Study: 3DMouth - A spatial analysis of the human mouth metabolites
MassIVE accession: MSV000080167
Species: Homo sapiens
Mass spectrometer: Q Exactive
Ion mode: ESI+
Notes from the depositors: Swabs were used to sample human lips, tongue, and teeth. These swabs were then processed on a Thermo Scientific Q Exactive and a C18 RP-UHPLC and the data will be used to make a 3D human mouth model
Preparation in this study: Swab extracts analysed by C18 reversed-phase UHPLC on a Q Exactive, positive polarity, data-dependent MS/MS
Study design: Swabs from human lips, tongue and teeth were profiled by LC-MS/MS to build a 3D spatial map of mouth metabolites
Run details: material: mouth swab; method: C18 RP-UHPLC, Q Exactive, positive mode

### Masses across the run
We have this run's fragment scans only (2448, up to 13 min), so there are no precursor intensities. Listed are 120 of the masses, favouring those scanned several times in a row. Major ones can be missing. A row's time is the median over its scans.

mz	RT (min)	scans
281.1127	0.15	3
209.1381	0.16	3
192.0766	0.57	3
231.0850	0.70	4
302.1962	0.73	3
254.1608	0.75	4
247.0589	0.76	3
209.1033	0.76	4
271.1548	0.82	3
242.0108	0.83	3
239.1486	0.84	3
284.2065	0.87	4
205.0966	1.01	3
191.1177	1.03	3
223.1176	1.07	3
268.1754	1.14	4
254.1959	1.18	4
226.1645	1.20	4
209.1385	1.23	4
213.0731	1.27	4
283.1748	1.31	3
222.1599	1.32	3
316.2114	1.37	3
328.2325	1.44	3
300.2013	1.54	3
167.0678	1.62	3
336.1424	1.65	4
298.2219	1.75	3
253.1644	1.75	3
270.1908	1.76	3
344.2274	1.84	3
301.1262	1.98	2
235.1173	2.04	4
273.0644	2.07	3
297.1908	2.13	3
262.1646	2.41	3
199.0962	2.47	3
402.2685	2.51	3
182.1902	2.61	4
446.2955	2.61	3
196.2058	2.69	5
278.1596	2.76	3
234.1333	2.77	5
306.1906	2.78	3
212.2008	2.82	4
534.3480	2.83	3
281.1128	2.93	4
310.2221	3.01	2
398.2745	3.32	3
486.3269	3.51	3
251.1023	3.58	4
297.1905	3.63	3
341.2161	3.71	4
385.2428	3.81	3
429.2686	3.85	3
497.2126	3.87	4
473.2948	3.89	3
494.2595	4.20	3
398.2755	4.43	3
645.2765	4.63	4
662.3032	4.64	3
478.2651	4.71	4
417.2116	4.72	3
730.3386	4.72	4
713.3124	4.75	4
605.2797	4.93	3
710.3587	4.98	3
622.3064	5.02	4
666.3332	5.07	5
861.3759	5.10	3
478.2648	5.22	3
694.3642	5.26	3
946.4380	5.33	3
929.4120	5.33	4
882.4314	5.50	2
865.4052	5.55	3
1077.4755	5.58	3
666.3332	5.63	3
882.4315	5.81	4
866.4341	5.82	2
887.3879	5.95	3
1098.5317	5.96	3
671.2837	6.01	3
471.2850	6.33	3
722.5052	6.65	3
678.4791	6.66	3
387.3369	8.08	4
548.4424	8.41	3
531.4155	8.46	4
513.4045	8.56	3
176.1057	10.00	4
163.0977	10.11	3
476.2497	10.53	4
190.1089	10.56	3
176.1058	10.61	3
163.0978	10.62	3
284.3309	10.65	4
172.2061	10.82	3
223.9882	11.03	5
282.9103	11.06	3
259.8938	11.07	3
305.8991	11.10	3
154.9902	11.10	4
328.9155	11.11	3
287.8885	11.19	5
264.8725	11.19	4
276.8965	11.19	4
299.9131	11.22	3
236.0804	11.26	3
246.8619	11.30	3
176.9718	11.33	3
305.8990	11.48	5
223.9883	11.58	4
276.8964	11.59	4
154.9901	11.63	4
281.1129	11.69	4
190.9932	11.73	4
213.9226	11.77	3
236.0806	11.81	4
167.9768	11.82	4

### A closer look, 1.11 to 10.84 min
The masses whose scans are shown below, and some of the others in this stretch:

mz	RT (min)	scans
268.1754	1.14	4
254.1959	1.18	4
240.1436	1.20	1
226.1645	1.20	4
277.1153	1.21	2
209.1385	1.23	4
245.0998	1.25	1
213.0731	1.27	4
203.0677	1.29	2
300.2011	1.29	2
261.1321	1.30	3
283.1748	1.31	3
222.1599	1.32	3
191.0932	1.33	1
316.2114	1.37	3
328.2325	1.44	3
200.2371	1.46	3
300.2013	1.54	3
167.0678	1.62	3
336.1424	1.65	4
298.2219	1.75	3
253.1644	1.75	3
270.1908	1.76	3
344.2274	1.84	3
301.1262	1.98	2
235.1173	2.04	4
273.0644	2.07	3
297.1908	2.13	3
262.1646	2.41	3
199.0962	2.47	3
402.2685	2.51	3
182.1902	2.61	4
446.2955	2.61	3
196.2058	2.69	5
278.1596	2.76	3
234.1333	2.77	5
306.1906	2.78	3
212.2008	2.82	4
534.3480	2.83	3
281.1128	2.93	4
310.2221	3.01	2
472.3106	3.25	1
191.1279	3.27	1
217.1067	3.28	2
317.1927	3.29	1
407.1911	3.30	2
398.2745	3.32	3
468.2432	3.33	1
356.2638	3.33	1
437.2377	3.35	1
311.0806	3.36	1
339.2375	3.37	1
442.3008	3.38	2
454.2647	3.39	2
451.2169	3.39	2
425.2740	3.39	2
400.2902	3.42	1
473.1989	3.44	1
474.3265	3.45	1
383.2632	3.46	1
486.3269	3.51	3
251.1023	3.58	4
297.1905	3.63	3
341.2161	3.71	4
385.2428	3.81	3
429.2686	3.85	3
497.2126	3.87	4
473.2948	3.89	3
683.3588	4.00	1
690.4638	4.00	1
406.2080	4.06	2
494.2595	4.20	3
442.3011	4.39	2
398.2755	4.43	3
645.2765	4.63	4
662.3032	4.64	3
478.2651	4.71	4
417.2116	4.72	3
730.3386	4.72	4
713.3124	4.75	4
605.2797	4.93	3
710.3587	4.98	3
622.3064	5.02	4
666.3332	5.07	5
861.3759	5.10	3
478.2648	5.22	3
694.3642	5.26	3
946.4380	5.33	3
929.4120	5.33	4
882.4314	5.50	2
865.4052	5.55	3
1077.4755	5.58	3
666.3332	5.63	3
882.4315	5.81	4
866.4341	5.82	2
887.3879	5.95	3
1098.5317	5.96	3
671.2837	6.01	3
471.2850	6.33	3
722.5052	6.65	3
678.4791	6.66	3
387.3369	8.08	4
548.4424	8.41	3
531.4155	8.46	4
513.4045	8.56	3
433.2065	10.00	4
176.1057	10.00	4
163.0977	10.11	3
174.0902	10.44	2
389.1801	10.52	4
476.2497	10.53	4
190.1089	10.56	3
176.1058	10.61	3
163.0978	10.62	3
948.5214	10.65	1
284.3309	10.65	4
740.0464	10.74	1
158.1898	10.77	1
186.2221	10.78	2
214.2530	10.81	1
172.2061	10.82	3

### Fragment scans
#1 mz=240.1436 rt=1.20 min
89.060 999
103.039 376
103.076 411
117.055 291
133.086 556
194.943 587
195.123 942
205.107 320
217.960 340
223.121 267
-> Tentatively 2-[2-[2-(2-hydroxyethoxy)ethoxy]ethoxy]ethyl formate, O=COCCOCCOCCOCCO (C9H18O6, [M+NH4]+). Confidence 0.52.
Fragment ions: 223.121 = C9H19O6+ loss of NH3 | 205.107 = C9H17O5+ loss of H2O + NH3 | 195.123 = C8H19O5+ loss of CH3NO | 117.055 = C5H9O3+ | 103.076 = C5H11O2+ loss of C4H11NO4 | 103.039 = C4H7O3+ | 89.060 = C4H9O2+ loss of C5H13NO4
Ranked candidates for C9H18O6 [M+NH4]+: 52% 2-[2-[2-(2-hydroxyethoxy)ethoxy]ethoxy]ethyl formate, O=COCCOCCOCCOCCO | 48% none of these

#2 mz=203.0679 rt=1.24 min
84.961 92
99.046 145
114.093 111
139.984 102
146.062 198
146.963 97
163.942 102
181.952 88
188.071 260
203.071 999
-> Ion formula probably C12H11O3+. This scan alone may not settle the call.

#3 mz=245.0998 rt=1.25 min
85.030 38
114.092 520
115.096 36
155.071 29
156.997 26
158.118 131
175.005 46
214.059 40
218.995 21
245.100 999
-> Appears at about the same time as scan 1, and the two masses fit one molecule, C9H18O6, as [M+NH4]+ there and [M+Na]+ here. Going by this scan only: Ion formula probably C10H14N4NaO2+. This scan alone may not settle the call. Confidence 0.78.
Fragment ions: 245.100 = precursor | 214.059 = C9H9N3NaO2+ loss of CH5N | 114.092 = C6H12NO+ loss of C4H2N3NaO | 85.030 = C4H5O2+ loss of C6H9N4Na

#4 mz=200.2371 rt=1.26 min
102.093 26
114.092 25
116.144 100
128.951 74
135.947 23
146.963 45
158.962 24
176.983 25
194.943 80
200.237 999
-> Ion formula probably C13H30N+. This scan alone may not settle the call.

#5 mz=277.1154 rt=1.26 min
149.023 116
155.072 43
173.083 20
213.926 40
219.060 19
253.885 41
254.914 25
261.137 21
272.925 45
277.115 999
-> Tentatively Cc1ccc(NC(=O)OCCOCCO)cc1N or a related isomer (C12H18N2O4, [M+Na]+). This ion alone may not settle the call. Confidence 0.50.

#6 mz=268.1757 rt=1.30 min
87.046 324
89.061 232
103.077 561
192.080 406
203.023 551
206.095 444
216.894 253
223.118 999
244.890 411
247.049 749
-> Ion formula probably C11H26NO6+. Much of the strong signal is not assigned to this ion.

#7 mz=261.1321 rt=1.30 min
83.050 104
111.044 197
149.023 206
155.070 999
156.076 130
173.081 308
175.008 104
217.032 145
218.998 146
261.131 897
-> Likely magnesium adduct ion: MgC12H19N3O2+. Confidence 0.65.

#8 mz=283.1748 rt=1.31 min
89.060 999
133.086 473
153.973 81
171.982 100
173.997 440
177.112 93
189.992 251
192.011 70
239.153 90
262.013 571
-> Tentatively Hexaethylene glycol, OCCOCCOCCOCCOCCOCCO (C12H26O7, [M+H]+). Confidence 0.68.
Fragment ions: 177.112 = C8H17O4+ loss of C4H10O3 | 89.060 = C4H9O2+ loss of C8H18O5
Ranked candidates for C12H26O7 [M+H]+: 68% Hexaethylene glycol, OCCOCCOCCOCCOCCOCCO | 32% none of these

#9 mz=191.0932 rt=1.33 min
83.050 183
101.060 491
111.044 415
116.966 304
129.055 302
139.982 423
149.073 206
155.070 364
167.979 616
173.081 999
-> C8H15O5+; most likely C8H14O5 as [M+H]+. No structure assigned. This scan alone may not settle the call. Confidence 0.92.
Fragment ions: 129.055 = C6H9O3+ loss of C2H6O2 | 111.044 = C6H7O2+ | 101.060 = C5H9O2+ loss of C3H6O3 | 83.050 = C5H7O+ loss of C3H8O4
Ranked candidates for C8H14O5 [M+H]+: 34% 6-(2-hydroxyethoxy)-6-oxohexanoic acid, O=C(O)CCCCC(=O)OCCO | 4% 5-(2-hydroxy-1,3-dioxolan-2-yl)pentanoic acid, O=C(O)CCCCC1(O)OCCO1 | 62% none of these

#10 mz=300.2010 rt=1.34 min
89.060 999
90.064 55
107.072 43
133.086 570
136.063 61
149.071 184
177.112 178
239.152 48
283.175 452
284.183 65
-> Appears at about the same time as scan 8, and the two masses fit one molecule, C12H26O7, as [M+H]+ there and [M+NH4]+ here. [M+NH4]+ of C12H26O7, probably Hexaethylene glycol, OCCOCCOCCOCCOCCOCCO. Confidence 0.79.
Fragment ions: 283.175 = C12H27O7+ loss of NH3 | 239.152 = C10H23O6+ loss of C2H7NO | 107.072 = C4H11O3+ loss of C8H19NO4 | 89.060 = C4H9O2+
Ranked candidates for C12H26O7 [M+NH4]+: 79% Hexaethylene glycol, OCCOCCOCCOCCOCCOCCO | 21% none of these

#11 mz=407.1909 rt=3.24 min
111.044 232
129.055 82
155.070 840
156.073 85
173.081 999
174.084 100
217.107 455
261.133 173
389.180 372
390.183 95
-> C18H31O10+; most likely C18H30O10 as [M+H]+. No structure assigned. Confidence 0.99.
Fragment ions: 389.180 = C18H29O9+ loss of H2O | 261.133 = C12H21O6+ loss of C6H10O4 | 217.107 = C10H17O5+ loss of C8H14O5 | 129.055 = C6H9O3+ | 111.044 = C6H7O2+

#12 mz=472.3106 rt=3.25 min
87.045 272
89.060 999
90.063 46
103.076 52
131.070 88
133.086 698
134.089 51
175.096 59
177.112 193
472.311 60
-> C21H46NO10+; most likely C21H42O10 as [M+NH4]+. No structure assigned. Confidence 0.92.
Fragment ions: 472.311 = precursor | 177.112 = C8H17O4+ | 175.096 = C8H15O4+ | 131.070 = C6H11O3+ | 103.076 = C5H11O2+ | 89.060 = C4H9O2+ | 87.045 = C4H7O2+
Ranked candidates for C21H42O10 [M+NH4]+: 8% C=C(C)OCCOCCOCCOCCOCCOCCOCCOCCOCCO (in silico) | 4% CC1(C)OCCOCCOCCOCCOCCOCCOCCOCCOCCO1 (in silico) | 88% none of these

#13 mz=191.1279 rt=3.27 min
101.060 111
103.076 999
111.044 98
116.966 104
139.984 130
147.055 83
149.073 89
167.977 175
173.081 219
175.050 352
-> The ion is C9H19O4+. Confidence 0.95.
Fragment ions: 111.044 = C6H7O2+ | 103.076 = C5H11O2+ loss of C4H8O2 | 101.060 = C5H9O2+ loss of C4H10O2
Ranked candidates: 15% COCCOCCOCCOCCO as [M+H-H2O]+ | 6% 1,4,7,10-tetraoxacyclotridecane, C1COCCOCCOCCOC1 as [M+H]+ | 79% none of these

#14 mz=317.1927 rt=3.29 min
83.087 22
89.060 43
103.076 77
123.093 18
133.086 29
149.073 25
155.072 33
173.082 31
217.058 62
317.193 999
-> C14H30NaO6+; most likely C14H30O6 as [M+Na]+. No structure assigned. This ion alone may not settle the call. Confidence 0.91.
Fragment ions: 317.193 = precursor | 103.076 = C5H11O2+ | 89.060 = C4H9O2+ | 83.087 = C6H11+

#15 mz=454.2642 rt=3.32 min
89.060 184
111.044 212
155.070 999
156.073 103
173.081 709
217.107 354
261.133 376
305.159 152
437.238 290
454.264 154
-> C20H40NO10+; most likely C20H36O10 as [M+NH4]+. No structure assigned. Confidence 0.99.
Fragment ions: 454.264 = precursor | 437.238 = C20H37O10+ loss of NH3 | 305.159 = C14H25O7+ loss of C6H15NO3 | 261.133 = C12H21O6+ loss of C8H19NO4 | 217.107 = C10H17O5+ | 111.044 = C6H7O2+ | 89.060 = C4H9O2+
Ranked candidates for C20H36O10 [M+NH4]+: 15% O=C1CCCCC(=O)OCCOCCOCCOCCOCCOCCOCCO1 (in silico) | 85% none of these

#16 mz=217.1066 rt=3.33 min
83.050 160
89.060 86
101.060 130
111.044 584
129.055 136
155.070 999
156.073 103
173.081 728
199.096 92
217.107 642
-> The ion is C10H17O5+. Possibly formed in the source. Confidence 0.99.
Fragment ions: 217.107 = precursor | 199.096 = C10H15O4+ loss of H2O | 129.055 = C6H9O3+ loss of C4H8O2 | 111.044 = C6H7O2+ loss of C4H10O3 | 101.060 = C5H9O2+ loss of C5H8O3 | 89.060 = C4H9O2+ loss of C6H8O3 | 83.050 = C5H7O+ loss of C5H10O4

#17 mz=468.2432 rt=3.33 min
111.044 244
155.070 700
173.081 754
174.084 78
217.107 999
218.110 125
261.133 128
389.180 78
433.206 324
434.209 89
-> C20H38NO11+; most likely C20H34O11 as [M+NH4]+. No structure assigned. Confidence 0.97. Likely class: Carboxylic acids and derivatives.
Fragment ions: 433.206 = C20H33O10+ loss of H2O + NH3 | 389.180 = C18H29O9+ | 261.133 = C12H21O6+ | 217.107 = C10H17O5+ | 111.044 = C6H7O2+
Ranked candidates for C20H34O11 [M+NH4]+: 7% O=C(O)CCCCC(=O)OCCOCCOCCOCCOC(=O)CCCCC(=O)O | 5% O=C(CCCCC(=O)OCCOCCOC(=O)CCCCC(=O)OCCO)OCCO (in silico) | 88% none of these

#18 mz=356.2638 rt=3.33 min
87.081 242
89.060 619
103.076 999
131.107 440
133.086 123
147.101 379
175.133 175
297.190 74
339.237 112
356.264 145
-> C16H38NO7+; most likely C16H34O7 as [M+NH4]+. No structure assigned. Confidence 1.00.
Fragment ions: 356.264 = precursor | 339.237 = C16H35O7+ loss of NH3 | 297.190 = C13H29O7+ loss of C3H9N | 175.133 = C9H19O3+ | 147.101 = C7H15O3+ | 131.107 = C7H15O2+ | 103.076 = C5H11O2+ | 89.060 = C4H9O2+ | 87.081 = C5H11O+
Ranked candidates for C16H34O7 [M+NH4]+: 26% CCCOCCOCCOCCOCCOCCOCCOC | 12% COCCOCCOCCOCCOCCOCCOC(C)C | 62% none of these

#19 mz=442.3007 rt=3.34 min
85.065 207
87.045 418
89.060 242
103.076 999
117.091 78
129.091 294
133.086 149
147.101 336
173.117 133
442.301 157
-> C20H44NO9+; most likely C20H40O9 as [M+NH4]+. No structure assigned. Confidence 0.92.
Fragment ions: 442.301 = precursor | 173.117 = C9H17O3+ | 147.101 = C7H15O3+ | 129.091 = C7H13O2+ | 117.091 = C6H13O2+ | 103.076 = C5H11O2+ | 89.060 = C4H9O2+ | 87.045 = C4H7O2+ | 85.065 = C5H9O+
Ranked candidates for C20H40O9 [M+NH4]+: 44% C=CCOCCOCCOCCOCCOCCOCCOCCOCCOC | 4% COCCOCCOCCOCCOCCOCCOCCC(=O)OC(C)(C)C | 3% C=C(C)OCCOCCOCCOCCOCCOCCOCCOCCOC (in silico) | 49% none of these

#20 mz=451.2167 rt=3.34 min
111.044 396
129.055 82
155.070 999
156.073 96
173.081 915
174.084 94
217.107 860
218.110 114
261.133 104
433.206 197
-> Elutes with scan 17, and together they fit one molecule, C20H34O11, as [M+NH4]+ there and [M+H]+ here. So this ion is probably C20H35O11+.
Fragment ions: 433.206 = C20H33O10+ loss of H2O | 261.133 = C12H21O6+ loss of C8H14O5 | 217.107 = C10H17O5+ | 129.055 = C6H9O3+ | 111.044 = C6H7O2+
Ranked candidates for C20H34O11 [M+H]+: 8% O=C(O)CCCCC(=O)OCCOCCOC(=O)CCCCC(=O)OCCOCCO (in silico) | 6% O=C(CCCCC(=O)OCCOCCOC(=O)CCCCC(=O)OCCO)OCCO (in silico) | 86% none of these

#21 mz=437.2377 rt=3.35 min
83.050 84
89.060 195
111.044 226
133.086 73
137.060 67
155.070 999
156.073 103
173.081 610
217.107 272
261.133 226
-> Appears at about the same time as scan 15, and together they fit one molecule, C20H36O10, as [M+NH4]+ there and [M+H]+ here. The ion is then C20H37O10+.
Fragment ions: 261.133 = C12H21O6+ loss of C8H16O4 | 217.107 = C10H17O5+ | 137.060 = C8H9O2+ | 111.044 = C6H7O2+ | 89.060 = C4H9O2+ | 83.050 = C5H7O+
Ranked candidates for C20H36O10 [M+H]+: 14% O=C1CCCCC(=O)OCCOCCOCCOCCOCCOCCOCCO1 (in silico) | 86% none of these

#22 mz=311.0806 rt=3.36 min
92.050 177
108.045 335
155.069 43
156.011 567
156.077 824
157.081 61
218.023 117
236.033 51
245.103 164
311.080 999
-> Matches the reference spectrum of Sulfadimethoxine. Formula C12H14N4O4S, ion [M+H]+, structure c1(OC)nc(NS(=O)(=O)c2ccc(N)cc2)cc(OC)n1. Ambiguous: Sulfadoxine (COc1ncnc(NS(=O)(=O)c2ccc(N)cc2)c1OC) fits too.
Fragment ions: 311.080 = precursor | 245.103 = C12H13N4O2+ loss of H2O2S | 156.077 = C6H10N3O2+ loss of C6H5NO2S | 156.011 = C6H6NO2S+ loss of C6H9N3O2 | 108.045 = C6H6NO+ | 92.050 = C6H6N+

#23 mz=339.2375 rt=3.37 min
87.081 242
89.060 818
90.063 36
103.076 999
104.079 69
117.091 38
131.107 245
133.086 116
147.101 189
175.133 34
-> Comes out with scan 18, and together they fit one molecule, C16H34O7, as [M+NH4]+ there and [M+H]+ here. That would make the ion C16H35O7+.
Fragment ions: 147.101 = C7H15O3+ loss of C9H20O4 | 131.107 = C7H15O2+ | 103.076 = C5H11O2+ | 89.060 = C4H9O2+ | 87.081 = C5H11O+

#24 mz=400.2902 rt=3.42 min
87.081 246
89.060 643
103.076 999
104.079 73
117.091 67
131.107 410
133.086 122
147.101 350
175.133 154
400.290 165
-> C18H42NO8+; most likely C18H38O8 as [M+NH4]+. No structure assigned. Confidence 1.00.
Fragment ions: 400.290 = precursor | 175.133 = C9H19O3+ | 147.101 = C7H15O3+ | 131.107 = C7H15O2+ | 117.091 = C6H13O2+ | 103.076 = C5H11O2+ | 89.060 = C4H9O2+ | 87.081 = C5H11O+

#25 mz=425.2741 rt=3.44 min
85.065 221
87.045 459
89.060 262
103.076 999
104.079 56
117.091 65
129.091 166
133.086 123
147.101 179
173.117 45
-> Appears at about the same time as scan 19, and the two masses fit one molecule, C20H40O9, as [M+NH4]+ there and [M+H]+ here. That would make the ion C20H41O9+.
Fragment ions: 173.117 = C9H17O3+ | 147.101 = C7H15O3+ | 129.091 = C7H13O2+ | 117.091 = C6H13O2+ | 103.076 = C5H11O2+ | 89.060 = C4H9O2+ | 87.045 = C4H7O2+ | 85.065 = C5H9O+
Ranked candidates for C20H40O9 [M+H]+: 47% C=CCOCCOCCOCCOCCOCCOCCOCCOCCOC | 3% C=C(C)OCCOCCOCCOCCOCCOCCOCCOCCOC (in silico) | 50% none of these

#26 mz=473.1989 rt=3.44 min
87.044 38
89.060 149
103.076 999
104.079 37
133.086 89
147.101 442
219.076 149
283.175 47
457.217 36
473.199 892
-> C20H34NaO11+; most likely C20H34O11 as [M+Na]+. No structure assigned. Confidence 0.93. Likely class: Carboxylic acids and derivatives. This ion alone may not settle the call.
Fragment ions: 473.199 = precursor | 283.175 = C12H27O7+ loss of C8H7NaO4 | 147.101 = C7H15O3+ | 103.076 = C5H11O2+ | 89.060 = C4H9O2+

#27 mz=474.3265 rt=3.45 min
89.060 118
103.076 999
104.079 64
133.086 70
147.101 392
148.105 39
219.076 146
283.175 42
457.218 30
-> C21H48NO10+; most likely C21H44O10 as [M+NH4]+. No structure assigned. Confidence 0.98.
Fragment ions: 283.175 = C12H27O7+ loss of C9H21NO3 | 147.101 = C7H15O3+ | 103.076 = C5H11O2+ | 89.060 = C4H9O2+

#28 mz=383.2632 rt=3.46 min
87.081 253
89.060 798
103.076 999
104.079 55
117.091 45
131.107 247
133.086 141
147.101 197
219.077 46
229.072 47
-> Elutes with scan 24, and the two masses fit one molecule, C18H38O8, as [M+NH4]+ there and [M+H]+ here. Tentatively CCCOCCOCCOCCOCCOCCOCCOCCOC (C18H38O8, [M+H]+). Confidence 0.52.
Fragment ions: 147.101 = C7H15O3+ | 131.107 = C7H15O2+ | 117.091 = C6H13O2+ | 103.076 = C5H11O2+ | 89.060 = C4H9O2+ | 87.081 = C5H11O+
Ranked candidates for C18H38O8 [M+H]+: 52% CCCOCCOCCOCCOCCOCCOCCOCCOC | 13% COCCOCCOCCOCCOCCOCCOCCOC(C)C | 35% none of these

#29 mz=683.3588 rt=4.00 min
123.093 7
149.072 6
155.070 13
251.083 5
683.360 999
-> C30H60KO14+; most likely C30H60O14 as [M+K]+. No structure assigned. This ion alone may not settle the call. Confidence 0.87.
Fragment ions: 683.360 = precursor | 149.072 = C8H14K+

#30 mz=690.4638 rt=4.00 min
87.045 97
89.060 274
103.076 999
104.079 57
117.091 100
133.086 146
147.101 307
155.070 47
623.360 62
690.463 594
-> Ion formula probably C32H68NO14+. Confidence 0.52.
Fragment ions: 690.463 = precursor | 147.101 = C7H15O3+ | 117.091 = C6H13O2+ | 103.076 = C5H11O2+ | 89.060 = C4H9O2+ | 87.045 = C4H7O2+

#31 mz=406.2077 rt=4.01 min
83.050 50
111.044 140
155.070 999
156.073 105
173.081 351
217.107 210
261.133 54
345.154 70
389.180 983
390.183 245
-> Tentatively 1,4,7,14,17-pentaoxacyclotricosane-8,13,18,23-tetrone, O=C1CCCCC(=O)OCCOC(=O)CCCCC(=O)OCCOCCO1 or a related isomer (C18H28O9, [M+NH4]+). Confidence 0.53. Likely class: Carboxylic acids and derivatives.
Fragment ions: 389.180 = C18H29O9+ loss of NH3 | 345.154 = C16H25O8+ loss of C2H7NO | 261.133 = C12H21O6+ loss of C6H11NO3 | 217.107 = C10H17O5+ loss of C8H15NO4 | 111.044 = C6H7O2+ | 83.050 = C5H7O+
Ranked candidates for C18H28O9 [M+NH4]+: 38% 1,4,7,14,17-pentaoxacyclotricosane-8,13,18,23-tetrone, O=C1CCCCC(=O)OCCOC(=O)CCCCC(=O)OCCOCCO1 | 62% none of these

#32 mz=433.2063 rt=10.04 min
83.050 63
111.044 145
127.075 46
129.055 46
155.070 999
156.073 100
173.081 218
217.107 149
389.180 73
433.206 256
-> Tentatively 1,4,7,14,17,20-hexaoxacyclohexacosane-8,13,21,26-tetrone, O=C1CCCCC(=O)OCCOCCOC(=O)CCCCC(=O)OCCOCCO1 (C20H32O10, [M+H]+). Confidence 0.67. Likely class: Carboxylic acids and derivatives.
Fragment ions: 433.206 = precursor | 389.180 = C18H29O9+ loss of C2H4O | 217.107 = C10H17O5+ | 129.055 = C6H9O3+ | 127.075 = C7H11O2+ | 111.044 = C6H7O2+ | 83.050 = C5H7O+
Ranked candidates for C20H32O10 [M+H]+: 67% 1,4,7,14,17,20-hexaoxacyclohexacosane-8,13,21,26-tetrone, O=C1CCCCC(=O)OCCOCCOC(=O)CCCCC(=O)OCCOCCO1 | 33% none of these

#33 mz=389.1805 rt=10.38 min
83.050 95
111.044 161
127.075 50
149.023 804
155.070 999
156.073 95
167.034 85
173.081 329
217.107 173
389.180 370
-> Tentatively 1,4,7,14,17-pentaoxacyclotricosane-8,13,18,23-tetrone, O=C1CCCCC(=O)OCCOC(=O)CCCCC(=O)OCCOCCO1 (C18H28O9, [M+H]+). Confidence 0.65.
Fragment ions: 389.180 = precursor | 217.107 = C10H17O5+ loss of C8H12O4 | 167.034 = C8H7O4+ | 149.023 = C8H5O3+ | 127.075 = C7H11O2+ | 111.044 = C6H7O2+ | 83.050 = C5H7O+
Ranked candidates for C18H28O9 [M+H]+: 65% 1,4,7,14,17-pentaoxacyclotricosane-8,13,18,23-tetrone, O=C1CCCCC(=O)OCCOC(=O)CCCCC(=O)OCCOCCO1 | 35% none of these

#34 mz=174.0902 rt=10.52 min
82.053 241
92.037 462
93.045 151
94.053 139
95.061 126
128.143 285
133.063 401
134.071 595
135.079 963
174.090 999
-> Unknown.

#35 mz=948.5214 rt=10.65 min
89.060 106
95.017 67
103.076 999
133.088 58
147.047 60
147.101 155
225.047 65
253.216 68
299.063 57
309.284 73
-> Small ions: 89.060 C4H9O2+.

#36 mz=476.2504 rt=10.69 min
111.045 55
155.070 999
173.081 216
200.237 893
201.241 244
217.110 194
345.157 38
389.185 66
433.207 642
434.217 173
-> Tentative formulas, best first: C22H38NO10+ 0.14.

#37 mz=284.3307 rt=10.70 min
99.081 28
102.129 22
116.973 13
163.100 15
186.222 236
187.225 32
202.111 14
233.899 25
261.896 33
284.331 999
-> Ion formula probably C19H42N+. This scan alone may not settle the call. Confidence 0.81.
Fragment ions: 284.331 = precursor | 186.222 = C12H28N+ loss of C7H14 | 102.129 = C6H16N+ loss of C13H26

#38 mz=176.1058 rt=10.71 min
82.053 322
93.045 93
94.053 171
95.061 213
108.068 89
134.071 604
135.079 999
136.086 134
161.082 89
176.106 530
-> Ion formula probably C11H14NO+. This scan alone may not settle the call. Confidence 0.86.
Fragment ions: 176.106 = precursor | 135.079 = C9H11O+ loss of C2H3N

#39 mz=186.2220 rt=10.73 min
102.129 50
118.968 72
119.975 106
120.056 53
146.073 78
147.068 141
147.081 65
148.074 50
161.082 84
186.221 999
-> Ion formula probably C12H28N+. Possibly formed in the source.

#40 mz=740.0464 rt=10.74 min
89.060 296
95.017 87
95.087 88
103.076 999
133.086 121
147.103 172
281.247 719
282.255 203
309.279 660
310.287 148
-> Small ions: 95.087 C7H11+, 89.060 C4H9O2+. Commonly read as 89.060 (polyethylene glycol unit), though other structures fit.

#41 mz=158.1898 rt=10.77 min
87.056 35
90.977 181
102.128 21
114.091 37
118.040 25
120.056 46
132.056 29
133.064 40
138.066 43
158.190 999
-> Likely inorganic or metal-containing ion. This scan alone may not settle the call. Confidence 0.74.

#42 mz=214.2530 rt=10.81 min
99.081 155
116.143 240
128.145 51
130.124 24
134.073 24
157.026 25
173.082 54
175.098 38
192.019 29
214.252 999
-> Ion formula probably C14H32N+. This scan alone may not settle the call.

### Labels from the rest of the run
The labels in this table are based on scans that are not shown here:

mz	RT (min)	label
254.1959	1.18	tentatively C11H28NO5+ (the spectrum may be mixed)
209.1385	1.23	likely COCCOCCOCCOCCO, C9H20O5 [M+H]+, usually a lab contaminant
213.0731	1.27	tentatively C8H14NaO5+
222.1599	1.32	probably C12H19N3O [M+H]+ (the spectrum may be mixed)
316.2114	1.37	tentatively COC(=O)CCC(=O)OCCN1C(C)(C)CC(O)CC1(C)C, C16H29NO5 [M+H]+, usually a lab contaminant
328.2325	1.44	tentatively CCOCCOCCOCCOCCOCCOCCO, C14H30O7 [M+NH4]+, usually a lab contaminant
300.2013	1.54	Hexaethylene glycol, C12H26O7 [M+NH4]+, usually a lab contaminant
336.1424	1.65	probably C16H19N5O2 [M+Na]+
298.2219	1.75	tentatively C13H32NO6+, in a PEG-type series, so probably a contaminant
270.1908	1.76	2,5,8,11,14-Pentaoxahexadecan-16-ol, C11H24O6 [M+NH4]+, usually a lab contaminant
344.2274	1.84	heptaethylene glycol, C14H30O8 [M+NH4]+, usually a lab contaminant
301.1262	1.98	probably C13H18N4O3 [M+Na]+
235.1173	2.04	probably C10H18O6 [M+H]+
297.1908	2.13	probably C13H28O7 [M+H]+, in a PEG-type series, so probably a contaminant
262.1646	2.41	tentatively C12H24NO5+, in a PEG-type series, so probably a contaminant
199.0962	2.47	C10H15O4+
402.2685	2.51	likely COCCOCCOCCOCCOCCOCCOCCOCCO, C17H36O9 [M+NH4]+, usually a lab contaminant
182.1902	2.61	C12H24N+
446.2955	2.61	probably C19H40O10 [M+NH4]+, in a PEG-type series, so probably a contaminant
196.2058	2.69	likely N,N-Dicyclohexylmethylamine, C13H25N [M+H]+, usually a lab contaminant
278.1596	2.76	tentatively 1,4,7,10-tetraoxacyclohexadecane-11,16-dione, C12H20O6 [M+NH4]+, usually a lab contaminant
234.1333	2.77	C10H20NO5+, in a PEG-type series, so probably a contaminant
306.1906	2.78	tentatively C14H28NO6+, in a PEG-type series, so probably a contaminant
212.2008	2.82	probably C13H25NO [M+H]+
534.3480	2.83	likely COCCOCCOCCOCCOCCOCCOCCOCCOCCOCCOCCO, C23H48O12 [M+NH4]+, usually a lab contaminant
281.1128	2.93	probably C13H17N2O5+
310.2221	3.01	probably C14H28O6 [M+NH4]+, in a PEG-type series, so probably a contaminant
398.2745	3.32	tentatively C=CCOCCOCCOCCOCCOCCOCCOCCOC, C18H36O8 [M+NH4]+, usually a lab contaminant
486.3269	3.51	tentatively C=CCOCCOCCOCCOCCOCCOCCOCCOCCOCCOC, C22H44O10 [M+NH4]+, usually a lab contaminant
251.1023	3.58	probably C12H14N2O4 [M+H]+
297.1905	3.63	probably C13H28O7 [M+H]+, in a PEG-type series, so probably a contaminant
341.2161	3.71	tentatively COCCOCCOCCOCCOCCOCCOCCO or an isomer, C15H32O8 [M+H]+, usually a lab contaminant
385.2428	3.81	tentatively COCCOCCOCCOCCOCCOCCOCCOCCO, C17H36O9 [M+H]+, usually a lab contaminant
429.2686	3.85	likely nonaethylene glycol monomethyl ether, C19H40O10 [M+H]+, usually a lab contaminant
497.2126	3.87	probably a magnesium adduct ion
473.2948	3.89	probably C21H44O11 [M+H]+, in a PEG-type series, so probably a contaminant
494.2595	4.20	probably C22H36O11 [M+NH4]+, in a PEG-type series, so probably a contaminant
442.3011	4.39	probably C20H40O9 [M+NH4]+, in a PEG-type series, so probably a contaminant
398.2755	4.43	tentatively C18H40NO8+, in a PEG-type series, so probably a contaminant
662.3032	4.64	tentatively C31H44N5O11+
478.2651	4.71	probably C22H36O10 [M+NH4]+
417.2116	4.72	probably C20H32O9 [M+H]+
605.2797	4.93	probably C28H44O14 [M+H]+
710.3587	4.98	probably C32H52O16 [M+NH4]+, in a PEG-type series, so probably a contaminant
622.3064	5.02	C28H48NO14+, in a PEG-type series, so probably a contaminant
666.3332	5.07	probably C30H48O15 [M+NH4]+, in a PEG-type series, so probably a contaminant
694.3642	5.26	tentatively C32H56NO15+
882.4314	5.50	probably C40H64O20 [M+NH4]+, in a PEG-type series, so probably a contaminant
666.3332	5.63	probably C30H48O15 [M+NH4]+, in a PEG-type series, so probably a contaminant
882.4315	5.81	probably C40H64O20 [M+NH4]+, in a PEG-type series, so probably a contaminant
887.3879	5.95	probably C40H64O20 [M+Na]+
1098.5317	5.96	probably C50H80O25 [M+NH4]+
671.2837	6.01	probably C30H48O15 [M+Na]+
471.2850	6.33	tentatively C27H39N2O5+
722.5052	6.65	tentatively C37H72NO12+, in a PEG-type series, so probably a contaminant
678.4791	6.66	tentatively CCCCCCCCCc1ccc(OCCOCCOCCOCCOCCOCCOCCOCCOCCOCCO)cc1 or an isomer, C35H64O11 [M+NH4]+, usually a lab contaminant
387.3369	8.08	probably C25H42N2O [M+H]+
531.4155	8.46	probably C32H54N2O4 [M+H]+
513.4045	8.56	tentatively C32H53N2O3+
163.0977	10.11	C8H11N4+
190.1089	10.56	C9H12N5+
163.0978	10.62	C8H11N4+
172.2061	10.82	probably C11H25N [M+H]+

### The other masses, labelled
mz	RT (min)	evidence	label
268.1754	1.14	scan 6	tentatively C11H26NO6+ (the spectrum may be mixed)
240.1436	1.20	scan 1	tentatively 2-[2-[2-(2-hydroxyethoxy)ethoxy]ethoxy]ethyl formate, C9H18O6 [M+NH4]+, usually a lab contaminant
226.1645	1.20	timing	probably [M+NH4]+ of the molecule that gives 209.1385 (likely COCCOCCOCCOCCO), usually a lab contaminant
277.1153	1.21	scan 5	tentatively Cc1ccc(NC(=O)OCCOCCO)cc1N or an isomer, C12H18N2O4 [M+Na]+
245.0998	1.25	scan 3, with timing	tentatively C10H14N4NaO2+, though it may just be [M+Na]+ of the molecule that gives 240.1436 (C9H18O6), usually a lab contaminant
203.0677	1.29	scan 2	tentatively C12H11O3+
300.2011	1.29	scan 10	likely Hexaethylene glycol, C12H26O7 [M+NH4]+, usually a lab contaminant
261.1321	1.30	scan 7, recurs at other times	probably a magnesium adduct ion (perhaps background, or a peak's tail)
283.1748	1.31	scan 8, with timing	probably [M+H]+ of the molecule that gives 300.2011 (likely Hexaethylene glycol), usually a lab contaminant
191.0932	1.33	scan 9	probably C8H14O5 [M+H]+
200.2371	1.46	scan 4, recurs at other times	tentatively C13H30N+ (perhaps background, or a peak's tail)
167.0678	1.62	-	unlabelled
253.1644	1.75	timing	probably [M+H]+ of the molecule that gives 270.1908 (2,5,8,11,14-Pentaoxahexadecan-16-ol), usually a lab contaminant
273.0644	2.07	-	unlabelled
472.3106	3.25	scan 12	probably C21H42O10 [M+NH4]+, in a PEG-type series, so probably a contaminant
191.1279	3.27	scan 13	C9H19O4+
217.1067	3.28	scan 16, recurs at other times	C10H17O5+ (perhaps background, or a peak's tail)
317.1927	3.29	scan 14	probably C14H30O6 [M+Na]+
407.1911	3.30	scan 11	probably C18H30O10 [M+H]+
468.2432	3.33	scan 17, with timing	probably [M+NH4]+ of the molecule that gives 451.2169 (C20H34O11)
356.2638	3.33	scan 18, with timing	probably [M+NH4]+ of the molecule that gives 339.2375 (C16H34O7)
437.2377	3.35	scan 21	probably C20H36O10 [M+H]+, in a PEG-type series, so probably a contaminant
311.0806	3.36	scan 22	putatively Sulfadimethoxine or an isomer, C12H14N4O4S [M+H]+, often an added standard
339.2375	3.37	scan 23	probably C16H34O7 [M+H]+
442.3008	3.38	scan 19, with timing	probably [M+NH4]+ of the molecule that gives 425.2740 (C20H40O9), in a PEG-type series, so probably a contaminant
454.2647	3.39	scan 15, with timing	probably [M+NH4]+ of the molecule that gives 437.2377 (C20H36O10), in a PEG-type series, so probably a contaminant
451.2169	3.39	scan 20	probably C20H34O11 [M+H]+
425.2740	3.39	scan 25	probably C20H40O9 [M+H]+, in a PEG-type series, so probably a contaminant
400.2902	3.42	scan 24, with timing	probably [M+NH4]+ of the molecule that gives 383.2632 (tentatively CCCOCCOCCOCCOCCOCCOCCOCCOC), usually a lab contaminant
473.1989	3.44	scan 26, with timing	probably [M+Na]+ of the molecule that gives 451.2169 (C20H34O11)
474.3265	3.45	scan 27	probably C21H44O10 [M+NH4]+
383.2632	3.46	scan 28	tentatively CCCOCCOCCOCCOCCOCCOCCOCCOC, C18H38O8 [M+H]+, usually a lab contaminant
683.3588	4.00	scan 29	probably C30H60O14 [M+K]+, in a PEG-type series, so probably a contaminant
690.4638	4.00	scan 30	tentatively C32H68NO14+, in a PEG-type series, so probably a contaminant
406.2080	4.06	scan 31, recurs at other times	tentatively 1,4,7,14,17-pentaoxacyclotricosane-8,13,18,23-tetrone or an isomer, C18H28O9 [M+NH4]+, usually a lab contaminant (perhaps background, or a peak's tail)
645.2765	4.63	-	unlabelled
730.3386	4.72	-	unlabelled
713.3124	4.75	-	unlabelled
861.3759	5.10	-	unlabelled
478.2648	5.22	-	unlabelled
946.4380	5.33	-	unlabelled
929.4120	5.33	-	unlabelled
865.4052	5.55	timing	probably [M+H]+ of the molecule that gives 882.4314 (C40H64O20), in a PEG-type series, so probably a contaminant
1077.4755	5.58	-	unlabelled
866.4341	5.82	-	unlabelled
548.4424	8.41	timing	probably [M+NH4]+ of the molecule that gives 531.4155 (C32H54N2O4)
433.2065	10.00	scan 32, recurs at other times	tentatively 1,4,7,14,17,20-hexaoxacyclohexacosane-8,13,21,26-tetrone, C20H32O10 [M+H]+, usually a lab contaminant (perhaps background, or a peak's tail)
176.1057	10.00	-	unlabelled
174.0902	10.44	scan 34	unlabelled
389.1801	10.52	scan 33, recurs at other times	tentatively 1,4,7,14,17-pentaoxacyclotricosane-8,13,18,23-tetrone, C18H28O9 [M+H]+, usually a lab contaminant (perhaps background, or a peak's tail)
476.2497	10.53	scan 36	unlabelled
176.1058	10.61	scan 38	tentatively C11H14NO+
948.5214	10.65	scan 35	unlabelled
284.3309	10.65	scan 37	tentatively C19H42N+
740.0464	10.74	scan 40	unlabelled
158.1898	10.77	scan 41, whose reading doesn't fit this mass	unlabelled
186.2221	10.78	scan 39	tentatively C12H28N+
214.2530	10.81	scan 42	tentatively C14H32N+

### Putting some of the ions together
- At 1.23 min, 2 masses probably come from one molecule, likely COCCOCCOCCOCCO (C9H20O5), usually a lab contaminant: 209.1385 [M+H]+ and 226.1645 [M+NH4]+.
- At 1.29 min, 2 masses probably come from one molecule, likely Hexaethylene glycol (C12H26O7), usually a lab contaminant: 300.2011 [M+NH4]+ and 283.1748 [M+H]+.
- At 1.76 min, 2 masses probably come from one molecule, 2,5,8,11,14-Pentaoxahexadecan-16-ol (C11H24O6), usually a lab contaminant: 270.1908 [M+NH4]+ and 253.1644 [M+H]+.
- At 3.35 min, 2 masses probably come from one molecule, C20H36O10, in a PEG-type series, so probably a contaminant: 437.2377 [M+H]+ and 454.2647 [M+NH4]+.
- At 3.37 min, 2 masses probably come from one molecule, C16H34O7: 339.2375 [M+H]+ and 356.2638 [M+NH4]+.
- At 3.39 min, 3 masses probably come from one molecule, C20H34O11: 451.2169 [M+H]+, 473.1989 [M+Na]+ and 468.2432 [M+NH4]+.
- At 3.39 min, 2 masses probably come from one molecule, C20H40O9, in a PEG-type series, so probably a contaminant: 425.2740 [M+H]+ and 442.3008 [M+NH4]+.
- At 3.46 min, 2 masses probably come from one molecule, tentatively CCCOCCOCCOCCOCCOCCOCCOCCOC (C18H38O8), usually a lab contaminant: 383.2632 [M+H]+ and 400.2902 [M+NH4]+.
- At 5.50 min, 2 masses probably come from one molecule, C40H64O20, in a PEG-type series, so probably a contaminant: 882.4314 [M+NH4]+ and 865.4052 [M+H]+.
- At 8.46 min, 2 masses probably come from one molecule, C32H54N2O4: 531.4155 [M+H]+ and 548.4424 [M+NH4]+.